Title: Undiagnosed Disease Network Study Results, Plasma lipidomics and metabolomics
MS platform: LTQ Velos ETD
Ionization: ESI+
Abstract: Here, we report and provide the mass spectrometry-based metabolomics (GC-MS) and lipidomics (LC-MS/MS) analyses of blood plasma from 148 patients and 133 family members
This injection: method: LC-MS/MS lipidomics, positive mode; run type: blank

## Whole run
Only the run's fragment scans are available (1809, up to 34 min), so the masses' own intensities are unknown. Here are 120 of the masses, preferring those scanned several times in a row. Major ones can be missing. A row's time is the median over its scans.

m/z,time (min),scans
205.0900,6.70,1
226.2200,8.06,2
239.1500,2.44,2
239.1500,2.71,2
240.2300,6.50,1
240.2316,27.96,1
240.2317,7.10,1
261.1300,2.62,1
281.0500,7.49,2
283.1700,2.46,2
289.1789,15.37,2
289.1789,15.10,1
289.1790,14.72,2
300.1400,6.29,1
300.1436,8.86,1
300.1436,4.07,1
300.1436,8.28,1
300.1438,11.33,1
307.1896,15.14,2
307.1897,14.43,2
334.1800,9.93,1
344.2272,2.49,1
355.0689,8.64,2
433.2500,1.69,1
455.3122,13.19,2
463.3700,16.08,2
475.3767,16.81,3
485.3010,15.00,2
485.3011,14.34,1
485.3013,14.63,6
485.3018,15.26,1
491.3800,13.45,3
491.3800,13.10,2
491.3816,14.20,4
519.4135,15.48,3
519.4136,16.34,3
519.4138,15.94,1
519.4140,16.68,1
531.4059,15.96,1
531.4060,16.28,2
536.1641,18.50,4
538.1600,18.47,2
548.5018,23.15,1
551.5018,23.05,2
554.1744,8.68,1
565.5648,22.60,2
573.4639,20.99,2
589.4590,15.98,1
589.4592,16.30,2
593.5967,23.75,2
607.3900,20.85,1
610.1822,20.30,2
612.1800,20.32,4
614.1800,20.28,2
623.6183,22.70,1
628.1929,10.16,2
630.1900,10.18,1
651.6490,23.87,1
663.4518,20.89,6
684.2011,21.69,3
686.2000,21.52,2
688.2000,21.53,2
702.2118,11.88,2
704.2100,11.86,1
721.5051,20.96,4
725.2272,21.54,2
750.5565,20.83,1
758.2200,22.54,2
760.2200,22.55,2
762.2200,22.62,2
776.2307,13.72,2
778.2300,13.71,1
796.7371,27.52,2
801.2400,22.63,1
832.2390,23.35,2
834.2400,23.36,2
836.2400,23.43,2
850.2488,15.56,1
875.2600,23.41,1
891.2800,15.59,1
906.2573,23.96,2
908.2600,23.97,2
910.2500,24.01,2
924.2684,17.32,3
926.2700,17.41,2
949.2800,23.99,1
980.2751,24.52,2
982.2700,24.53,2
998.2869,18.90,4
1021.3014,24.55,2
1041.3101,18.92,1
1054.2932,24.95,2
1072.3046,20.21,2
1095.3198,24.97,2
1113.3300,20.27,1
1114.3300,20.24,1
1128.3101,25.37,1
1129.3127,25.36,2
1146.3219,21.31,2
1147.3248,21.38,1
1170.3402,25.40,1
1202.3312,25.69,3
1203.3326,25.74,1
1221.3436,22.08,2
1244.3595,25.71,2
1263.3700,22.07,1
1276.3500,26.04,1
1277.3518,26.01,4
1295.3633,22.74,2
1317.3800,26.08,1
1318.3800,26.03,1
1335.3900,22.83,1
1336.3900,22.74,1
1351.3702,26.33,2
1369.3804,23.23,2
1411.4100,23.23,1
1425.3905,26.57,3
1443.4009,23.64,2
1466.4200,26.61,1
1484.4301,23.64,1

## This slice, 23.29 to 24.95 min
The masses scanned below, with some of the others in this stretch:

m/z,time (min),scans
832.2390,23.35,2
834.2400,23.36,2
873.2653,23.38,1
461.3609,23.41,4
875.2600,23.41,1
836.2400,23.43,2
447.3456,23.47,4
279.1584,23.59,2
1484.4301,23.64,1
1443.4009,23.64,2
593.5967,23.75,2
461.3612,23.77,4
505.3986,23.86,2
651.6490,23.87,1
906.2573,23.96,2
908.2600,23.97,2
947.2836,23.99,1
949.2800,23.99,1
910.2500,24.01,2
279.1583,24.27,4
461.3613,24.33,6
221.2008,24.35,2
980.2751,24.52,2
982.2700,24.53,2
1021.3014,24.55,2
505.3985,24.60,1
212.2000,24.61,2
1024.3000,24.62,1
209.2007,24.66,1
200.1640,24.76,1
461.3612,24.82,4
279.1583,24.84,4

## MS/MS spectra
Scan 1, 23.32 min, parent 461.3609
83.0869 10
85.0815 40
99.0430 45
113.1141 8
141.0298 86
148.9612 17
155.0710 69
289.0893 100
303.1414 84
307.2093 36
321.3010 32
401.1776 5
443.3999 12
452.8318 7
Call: The ion is C29H49O4+. This scan alone may not settle the call. Much of the strong signal is not assigned to this ion.

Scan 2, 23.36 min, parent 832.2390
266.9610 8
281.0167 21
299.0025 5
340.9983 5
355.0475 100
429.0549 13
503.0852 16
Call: Likely siloxane background ion. This scan alone may not settle the call. Confidence 0.93.

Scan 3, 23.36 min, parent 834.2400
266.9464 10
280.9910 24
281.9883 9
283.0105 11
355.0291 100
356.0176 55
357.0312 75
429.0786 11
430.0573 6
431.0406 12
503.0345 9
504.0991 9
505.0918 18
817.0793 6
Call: Likely siloxane background ion. This scan alone may not settle the call. Confidence 0.93.

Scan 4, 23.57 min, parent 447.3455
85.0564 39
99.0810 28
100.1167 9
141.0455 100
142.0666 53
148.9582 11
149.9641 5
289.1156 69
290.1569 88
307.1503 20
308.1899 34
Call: Best ion formula, uncertain: C28H47O4+. This scan alone may not settle the call. Much of the strong signal is not assigned to this ion.

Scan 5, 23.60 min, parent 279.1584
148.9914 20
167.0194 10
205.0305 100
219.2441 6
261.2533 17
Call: The ion is C16H23O4+. This scan alone may not settle the call. Much of the strong signal is not assigned to this ion.

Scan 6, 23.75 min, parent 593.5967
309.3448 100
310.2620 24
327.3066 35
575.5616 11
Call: The ion is C38H77N2O2+. This scan alone may not settle the call. Much of the strong signal is not assigned to this ion.

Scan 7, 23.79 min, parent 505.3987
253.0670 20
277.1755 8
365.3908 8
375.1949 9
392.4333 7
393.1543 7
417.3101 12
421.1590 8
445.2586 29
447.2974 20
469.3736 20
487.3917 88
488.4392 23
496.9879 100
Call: Best ion formula, uncertain: C30H53N2O4+.

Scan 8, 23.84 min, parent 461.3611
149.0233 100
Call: Likely formula C29H48O4 ([M+H]+, ion C29H49O4+). Confidence 0.98.
Ranked candidates for C29H48O4 [M+H]+:
  1-O-decyl 2-O-undecyl benzene-1,2-dicarboxylate, CCCCCCCCCCCOC(=O)c1ccccc1C(=O)OCCCCCCCCCC 0.23
  2-henicosoxycarbonylbenzoic acid, CCCCCCCCCCCCCCCCCCCCCOC(=O)c1ccccc1C(=O)O 0.11
  not listed 0.66
Assigned peaks:
  m/z 149.0233 C8H5O3+

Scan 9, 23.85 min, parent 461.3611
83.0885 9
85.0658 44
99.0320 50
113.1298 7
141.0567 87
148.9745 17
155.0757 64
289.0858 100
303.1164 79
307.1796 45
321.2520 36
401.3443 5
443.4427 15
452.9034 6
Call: The ion is C29H49O4+. This scan alone may not settle the call. Much of the strong signal is not assigned to this ion.

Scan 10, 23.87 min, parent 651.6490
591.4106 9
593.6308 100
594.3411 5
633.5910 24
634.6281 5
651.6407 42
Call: Likely inorganic or metal-containing ion. This scan alone may not settle the call. Confidence 0.73.

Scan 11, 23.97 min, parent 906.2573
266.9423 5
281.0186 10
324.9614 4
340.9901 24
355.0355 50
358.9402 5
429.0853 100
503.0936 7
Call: Likely siloxane background ion. This scan alone may not settle the call. Confidence 0.91.

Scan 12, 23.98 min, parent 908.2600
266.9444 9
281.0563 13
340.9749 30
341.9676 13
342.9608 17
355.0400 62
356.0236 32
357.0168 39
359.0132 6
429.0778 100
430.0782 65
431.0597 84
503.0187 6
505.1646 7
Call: Likely siloxane background ion. This scan alone may not settle the call. Confidence 0.93.

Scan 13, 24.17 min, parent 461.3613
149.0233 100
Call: Likely formula C29H48O4 ([M+H]+, ion C29H49O4+). Confidence 0.98. Likely class: Benzene and substituted derivatives.
Ranked candidates for C29H48O4 [M+H]+:
  1-O-decyl 2-O-undecyl benzene-1,2-dicarboxylate, CCCCCCCCCCCOC(=O)c1ccccc1C(=O)OCCCCCCCCCC 0.23
  2-henicosoxycarbonylbenzoic acid, CCCCCCCCCCCCCCCCCCCCCOC(=O)c1ccccc1C(=O)O 0.11
  not listed 0.66
Assigned peaks:
  m/z 149.0233 C8H5O3+

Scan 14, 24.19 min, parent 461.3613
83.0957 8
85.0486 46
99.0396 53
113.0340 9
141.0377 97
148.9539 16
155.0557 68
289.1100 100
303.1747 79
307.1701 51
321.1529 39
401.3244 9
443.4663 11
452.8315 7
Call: The ion is C29H49O4+. This scan alone may not settle the call. Much of the strong signal is not assigned to this ion.

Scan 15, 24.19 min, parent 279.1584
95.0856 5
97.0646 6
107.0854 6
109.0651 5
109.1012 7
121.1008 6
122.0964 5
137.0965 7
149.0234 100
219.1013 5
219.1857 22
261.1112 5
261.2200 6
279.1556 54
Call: Likely formula C16H22O4 ([M+H]+, ion C16H23O4+). Confidence 1.00.
Ranked candidates for C16H22O4 [M+H]+:
  Dibutyl phthalate, CCCCOC(=O)c1ccccc1C(=O)OCCCC 0.21
  Octyl hydrogen phthalate, CCCCCCCCOC(=O)c1ccccc1C(=O)O 0.08
  Diisobutyl phthalate, CC(C)COC(=O)c1ccccc1C(=O)OCC(C)C 0.06
  MEHP, CCCCC(CC)COC(=O)c1ccccc1C(=O)O 0.05
  not listed 0.60
Assigned peaks:
  m/z 95.0856 C7H11+
  m/z 97.0646 C6H9O+
  m/z 107.0854 C8H11+
  m/z 109.0651 C7H9O+
  m/z 109.1012 C8H13+
  m/z 121.1008 C9H13+
  m/z 137.0965 C9H13O+
  m/z 149.0234 C8H5O3+
  m/z 219.1013 C13H15O3+ loss of C3H8O

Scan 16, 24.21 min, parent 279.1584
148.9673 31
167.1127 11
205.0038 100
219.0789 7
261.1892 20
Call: The ion is C16H23O4+. This scan alone may not settle the call. Much of the strong signal is not assigned to this ion.

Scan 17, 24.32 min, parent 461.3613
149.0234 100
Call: Likely formula C29H48O4 ([M+H]+, ion C29H49O4+). Confidence 0.98. Likely class: Benzene and substituted derivatives.
Ranked candidates for C29H48O4 [M+H]+:
  1-O-decyl 2-O-undecyl benzene-1,2-dicarboxylate, CCCCCCCCCCCOC(=O)c1ccccc1C(=O)OCCCCCCCCCC 0.23
  2-henicosoxycarbonylbenzoic acid, CCCCCCCCCCCCCCCCCCCCCOC(=O)c1ccccc1C(=O)O 0.11
  not listed 0.66
Assigned peaks:
  m/z 149.0234 C8H5O3+

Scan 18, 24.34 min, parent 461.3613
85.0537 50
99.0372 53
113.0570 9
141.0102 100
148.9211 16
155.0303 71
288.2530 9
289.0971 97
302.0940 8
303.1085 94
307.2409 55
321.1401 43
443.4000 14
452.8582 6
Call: The ion is C29H49O4+. This scan alone may not settle the call. Much of the strong signal is not assigned to this ion.

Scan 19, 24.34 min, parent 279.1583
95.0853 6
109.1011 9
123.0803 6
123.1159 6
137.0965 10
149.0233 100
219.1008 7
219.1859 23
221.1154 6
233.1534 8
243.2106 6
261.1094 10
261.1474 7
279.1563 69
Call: Likely formula C16H22O4 ([M+H]+, ion C16H23O4+). Confidence 0.99.
Ranked candidates for C16H22O4 [M+H]+:
  Dibutyl phthalate, CCCCOC(=O)c1ccccc1C(=O)OCCCC 0.29
  Octyl hydrogen phthalate, CCCCCCCCOC(=O)c1ccccc1C(=O)O 0.07
  Diisobutyl phthalate, CC(C)COC(=O)c1ccccc1C(=O)OCC(C)C 0.03
  not listed 0.61
Assigned peaks:
  m/z 95.0853 C7H11+
  m/z 109.1011 C8H13+
  m/z 123.0803 C8H11O+
  m/z 123.1159 C9H15+
  m/z 137.0965 C9H13O+
  m/z 149.0233 C8H5O3+
  m/z 219.1008 C13H15O3+ loss of C3H8O
  m/z 233.1534 C15H21O2+ loss of CH2O2
  m/z 261.1474 C16H21O3+ loss of H2O
  m/z 279.1563 precursor

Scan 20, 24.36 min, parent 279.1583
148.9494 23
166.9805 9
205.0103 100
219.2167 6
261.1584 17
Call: The ion is C16H23O4+. This scan alone may not settle the call. Much of the strong signal is not assigned to this ion.

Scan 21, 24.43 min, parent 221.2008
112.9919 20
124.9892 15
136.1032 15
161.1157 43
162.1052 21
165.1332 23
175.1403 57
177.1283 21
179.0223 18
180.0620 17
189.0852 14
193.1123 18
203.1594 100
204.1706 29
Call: Best ion formula, uncertain: C14H25N2+. Much of the strong signal is not assigned to this ion.

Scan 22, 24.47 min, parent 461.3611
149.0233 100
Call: Likely formula C29H48O4 ([M+H]+, ion C29H49O4+). Confidence 0.98. Likely class: Benzene and substituted derivatives.
Ranked candidates for C29H48O4 [M+H]+:
  1-O-decyl 2-O-undecyl benzene-1,2-dicarboxylate, CCCCCCCCCCCOC(=O)c1ccccc1C(=O)OCCCCCCCCCC 0.23
  2-henicosoxycarbonylbenzoic acid, CCCCCCCCCCCCCCCCCCCCCOC(=O)c1ccccc1C(=O)O 0.11
  not listed 0.66
Assigned peaks:
  m/z 149.0233 C8H5O3+

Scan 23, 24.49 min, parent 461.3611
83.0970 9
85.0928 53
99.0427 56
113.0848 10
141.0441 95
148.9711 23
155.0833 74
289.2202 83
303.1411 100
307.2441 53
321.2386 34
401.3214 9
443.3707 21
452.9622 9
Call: The ion is C29H49O4+. This scan alone may not settle the call. Much of the strong signal is not assigned to this ion.

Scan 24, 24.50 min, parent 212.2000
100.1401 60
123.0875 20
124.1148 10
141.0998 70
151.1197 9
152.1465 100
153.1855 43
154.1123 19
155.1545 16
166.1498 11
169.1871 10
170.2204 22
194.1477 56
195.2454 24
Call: Best ion formula, uncertain: C13H26NO+. Much of the strong signal is not assigned to this ion.

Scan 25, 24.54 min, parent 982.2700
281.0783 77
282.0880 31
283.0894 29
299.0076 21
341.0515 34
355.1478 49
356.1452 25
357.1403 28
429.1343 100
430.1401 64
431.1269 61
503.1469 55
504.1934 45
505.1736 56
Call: Likely siloxane background ion. This scan alone may not settle the call. Confidence 0.93.

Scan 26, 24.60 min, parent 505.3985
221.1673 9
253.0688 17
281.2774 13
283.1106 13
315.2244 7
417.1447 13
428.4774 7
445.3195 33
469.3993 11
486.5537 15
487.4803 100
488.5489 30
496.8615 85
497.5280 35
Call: Best ion formula, uncertain: C30H53N2O4+. This scan alone may not settle the call. Much of the strong signal is not assigned to this ion.

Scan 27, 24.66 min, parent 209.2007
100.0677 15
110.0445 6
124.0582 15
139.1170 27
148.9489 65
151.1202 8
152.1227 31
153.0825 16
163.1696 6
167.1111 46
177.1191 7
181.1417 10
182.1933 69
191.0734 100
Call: Not annotated.

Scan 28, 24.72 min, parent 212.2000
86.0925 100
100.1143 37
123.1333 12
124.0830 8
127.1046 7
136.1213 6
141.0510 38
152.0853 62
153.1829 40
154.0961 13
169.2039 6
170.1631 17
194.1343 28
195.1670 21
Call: Best ion formula, uncertain: C13H26NO+. Much of the strong signal is not assigned to this ion.

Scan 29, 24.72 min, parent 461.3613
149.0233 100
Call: Likely formula C29H48O4 ([M+H]+, ion C29H49O4+). Confidence 0.98. Likely class: Benzene and substituted derivatives.
Ranked candidates for C29H48O4 [M+H]+:
  1-O-decyl 2-O-undecyl benzene-1,2-dicarboxylate, CCCCCCCCCCCOC(=O)c1ccccc1C(=O)OCCCCCCCCCC 0.23
  2-henicosoxycarbonylbenzoic acid, CCCCCCCCCCCCCCCCCCCCCOC(=O)c1ccccc1C(=O)O 0.11
  not listed 0.66
Assigned peaks:
  m/z 149.0233 C8H5O3+

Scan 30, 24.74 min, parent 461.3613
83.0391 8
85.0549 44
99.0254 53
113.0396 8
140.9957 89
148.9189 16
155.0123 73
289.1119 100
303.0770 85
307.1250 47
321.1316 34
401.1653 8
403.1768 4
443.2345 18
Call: The ion is C29H49O4+. This scan alone may not settle the call. Much of the strong signal is not assigned to this ion.

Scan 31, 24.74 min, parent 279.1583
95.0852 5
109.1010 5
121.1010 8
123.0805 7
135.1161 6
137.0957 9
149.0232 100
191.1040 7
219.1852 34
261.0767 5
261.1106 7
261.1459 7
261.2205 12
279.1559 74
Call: Likely formula C16H22O4 ([M+H]+, ion C16H23O4+). Confidence 0.90. Likely class: Benzene and substituted derivatives.
Assigned peaks:
  m/z 95.0852 C7H11+
  m/z 109.1010 C8H13+
  m/z 121.1010 C9H13+
  m/z 123.0805 C8H11O+
  m/z 135.1161 C10H15+
  m/z 137.0957 C9H13O+
  m/z 149.0232 C8H5O3+
  m/z 279.1559 precursor

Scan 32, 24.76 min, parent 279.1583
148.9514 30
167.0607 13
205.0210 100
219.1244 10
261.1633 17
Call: The ion is C16H23O4+. This scan alone may not settle the call. Much of the strong signal is not assigned to this ion.

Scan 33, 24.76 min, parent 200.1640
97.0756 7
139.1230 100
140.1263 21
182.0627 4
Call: Best ion formula, uncertain: C11H22NO2+. The call may need more than this one scan.

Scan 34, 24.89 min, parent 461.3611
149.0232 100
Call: Likely formula C29H48O4 ([M+H]+, ion C29H49O4+). Confidence 0.98. Likely class: Benzene and substituted derivatives.
Ranked candidates for C29H48O4 [M+H]+:
  1-O-decyl 2-O-undecyl benzene-1,2-dicarboxylate, CCCCCCCCCCCOC(=O)c1ccccc1C(=O)OCCCCCCCCCC 0.23
  2-henicosoxycarbonylbenzoic acid, CCCCCCCCCCCCCCCCCCCCCOC(=O)c1ccccc1C(=O)O 0.11
  not listed 0.66
Assigned peaks:
  m/z 149.0232 C8H5O3+

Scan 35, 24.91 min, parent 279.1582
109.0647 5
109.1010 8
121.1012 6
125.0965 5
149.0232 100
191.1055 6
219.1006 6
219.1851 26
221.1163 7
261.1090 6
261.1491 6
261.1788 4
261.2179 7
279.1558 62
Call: Likely formula C16H22O4 ([M+H]+, ion C16H23O4+). Confidence 1.00.
Assigned peaks:
  m/z 109.0647 C7H9O+
  m/z 109.1010 C8H13+
  m/z 121.1012 C9H13+
  m/z 125.0965 C8H13O+
  m/z 149.0232 C8H5O3+
  m/z 191.1055 C12H15O2+ loss of C4H8O2
  m/z 219.1006 C13H15O3+ loss of C3H8O
  m/z 221.1163 C13H17O3+ loss of C3H6O
  m/z 261.1491 C16H21O3+ loss of H2O
  m/z 279.1558 precursor

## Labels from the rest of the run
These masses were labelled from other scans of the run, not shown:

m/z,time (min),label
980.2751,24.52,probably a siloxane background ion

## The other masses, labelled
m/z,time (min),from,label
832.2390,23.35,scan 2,probably a siloxane background ion
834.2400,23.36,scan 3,probably a siloxane background ion
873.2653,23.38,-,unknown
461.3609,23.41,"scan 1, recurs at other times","probably C29H49O4+ (the spectrum may be mixed) (perhaps background, or a peak's tail)"
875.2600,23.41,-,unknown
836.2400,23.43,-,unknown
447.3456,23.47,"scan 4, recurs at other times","tentatively C28H47O4+ (the spectrum may be mixed) (perhaps background, or a peak's tail)"
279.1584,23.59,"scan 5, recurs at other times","probably C16H23O4+ (the spectrum may be mixed) (perhaps background, or a peak's tail)"
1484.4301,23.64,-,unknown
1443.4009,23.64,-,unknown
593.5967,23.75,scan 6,probably C38H77N2O2+ (the spectrum may be mixed)
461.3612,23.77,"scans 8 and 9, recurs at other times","probably C29H48O4 [M+H]+ (perhaps background, or a peak's tail)"
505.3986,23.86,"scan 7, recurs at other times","tentatively C30H53N2O4+ (perhaps background, or a peak's tail)"
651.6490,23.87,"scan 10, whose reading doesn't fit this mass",unknown
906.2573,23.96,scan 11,probably a siloxane background ion
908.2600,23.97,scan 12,probably a siloxane background ion
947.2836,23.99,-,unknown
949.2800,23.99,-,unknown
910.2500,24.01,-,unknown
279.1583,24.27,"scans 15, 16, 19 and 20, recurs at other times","probably C16H22O4 [M+H]+ (perhaps background, or a peak's tail)"
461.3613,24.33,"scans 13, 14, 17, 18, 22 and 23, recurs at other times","probably C29H48O4 [M+H]+ (perhaps background, or a peak's tail)"
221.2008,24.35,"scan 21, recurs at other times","tentatively C14H25N2+ (the spectrum may be mixed) (perhaps background, or a peak's tail)"
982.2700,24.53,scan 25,probably a siloxane background ion
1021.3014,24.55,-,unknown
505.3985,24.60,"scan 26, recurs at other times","tentatively C30H53N2O4+ (the spectrum may be mixed) (perhaps background, or a peak's tail)"
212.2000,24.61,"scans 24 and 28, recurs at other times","tentatively C13H26NO+ (the spectrum may be mixed) (perhaps background, or a peak's tail)"
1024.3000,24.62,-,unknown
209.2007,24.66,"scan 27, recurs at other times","unknown (perhaps background, or a peak's tail)"
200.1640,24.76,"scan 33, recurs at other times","tentatively C11H22NO2+ (perhaps background, or a peak's tail)"
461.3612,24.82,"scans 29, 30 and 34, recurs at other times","probably C29H48O4 [M+H]+ (perhaps background, or a peak's tail)"
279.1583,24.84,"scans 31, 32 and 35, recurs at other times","probably C16H22O4 [M+H]+ (perhaps background, or a peak's tail)"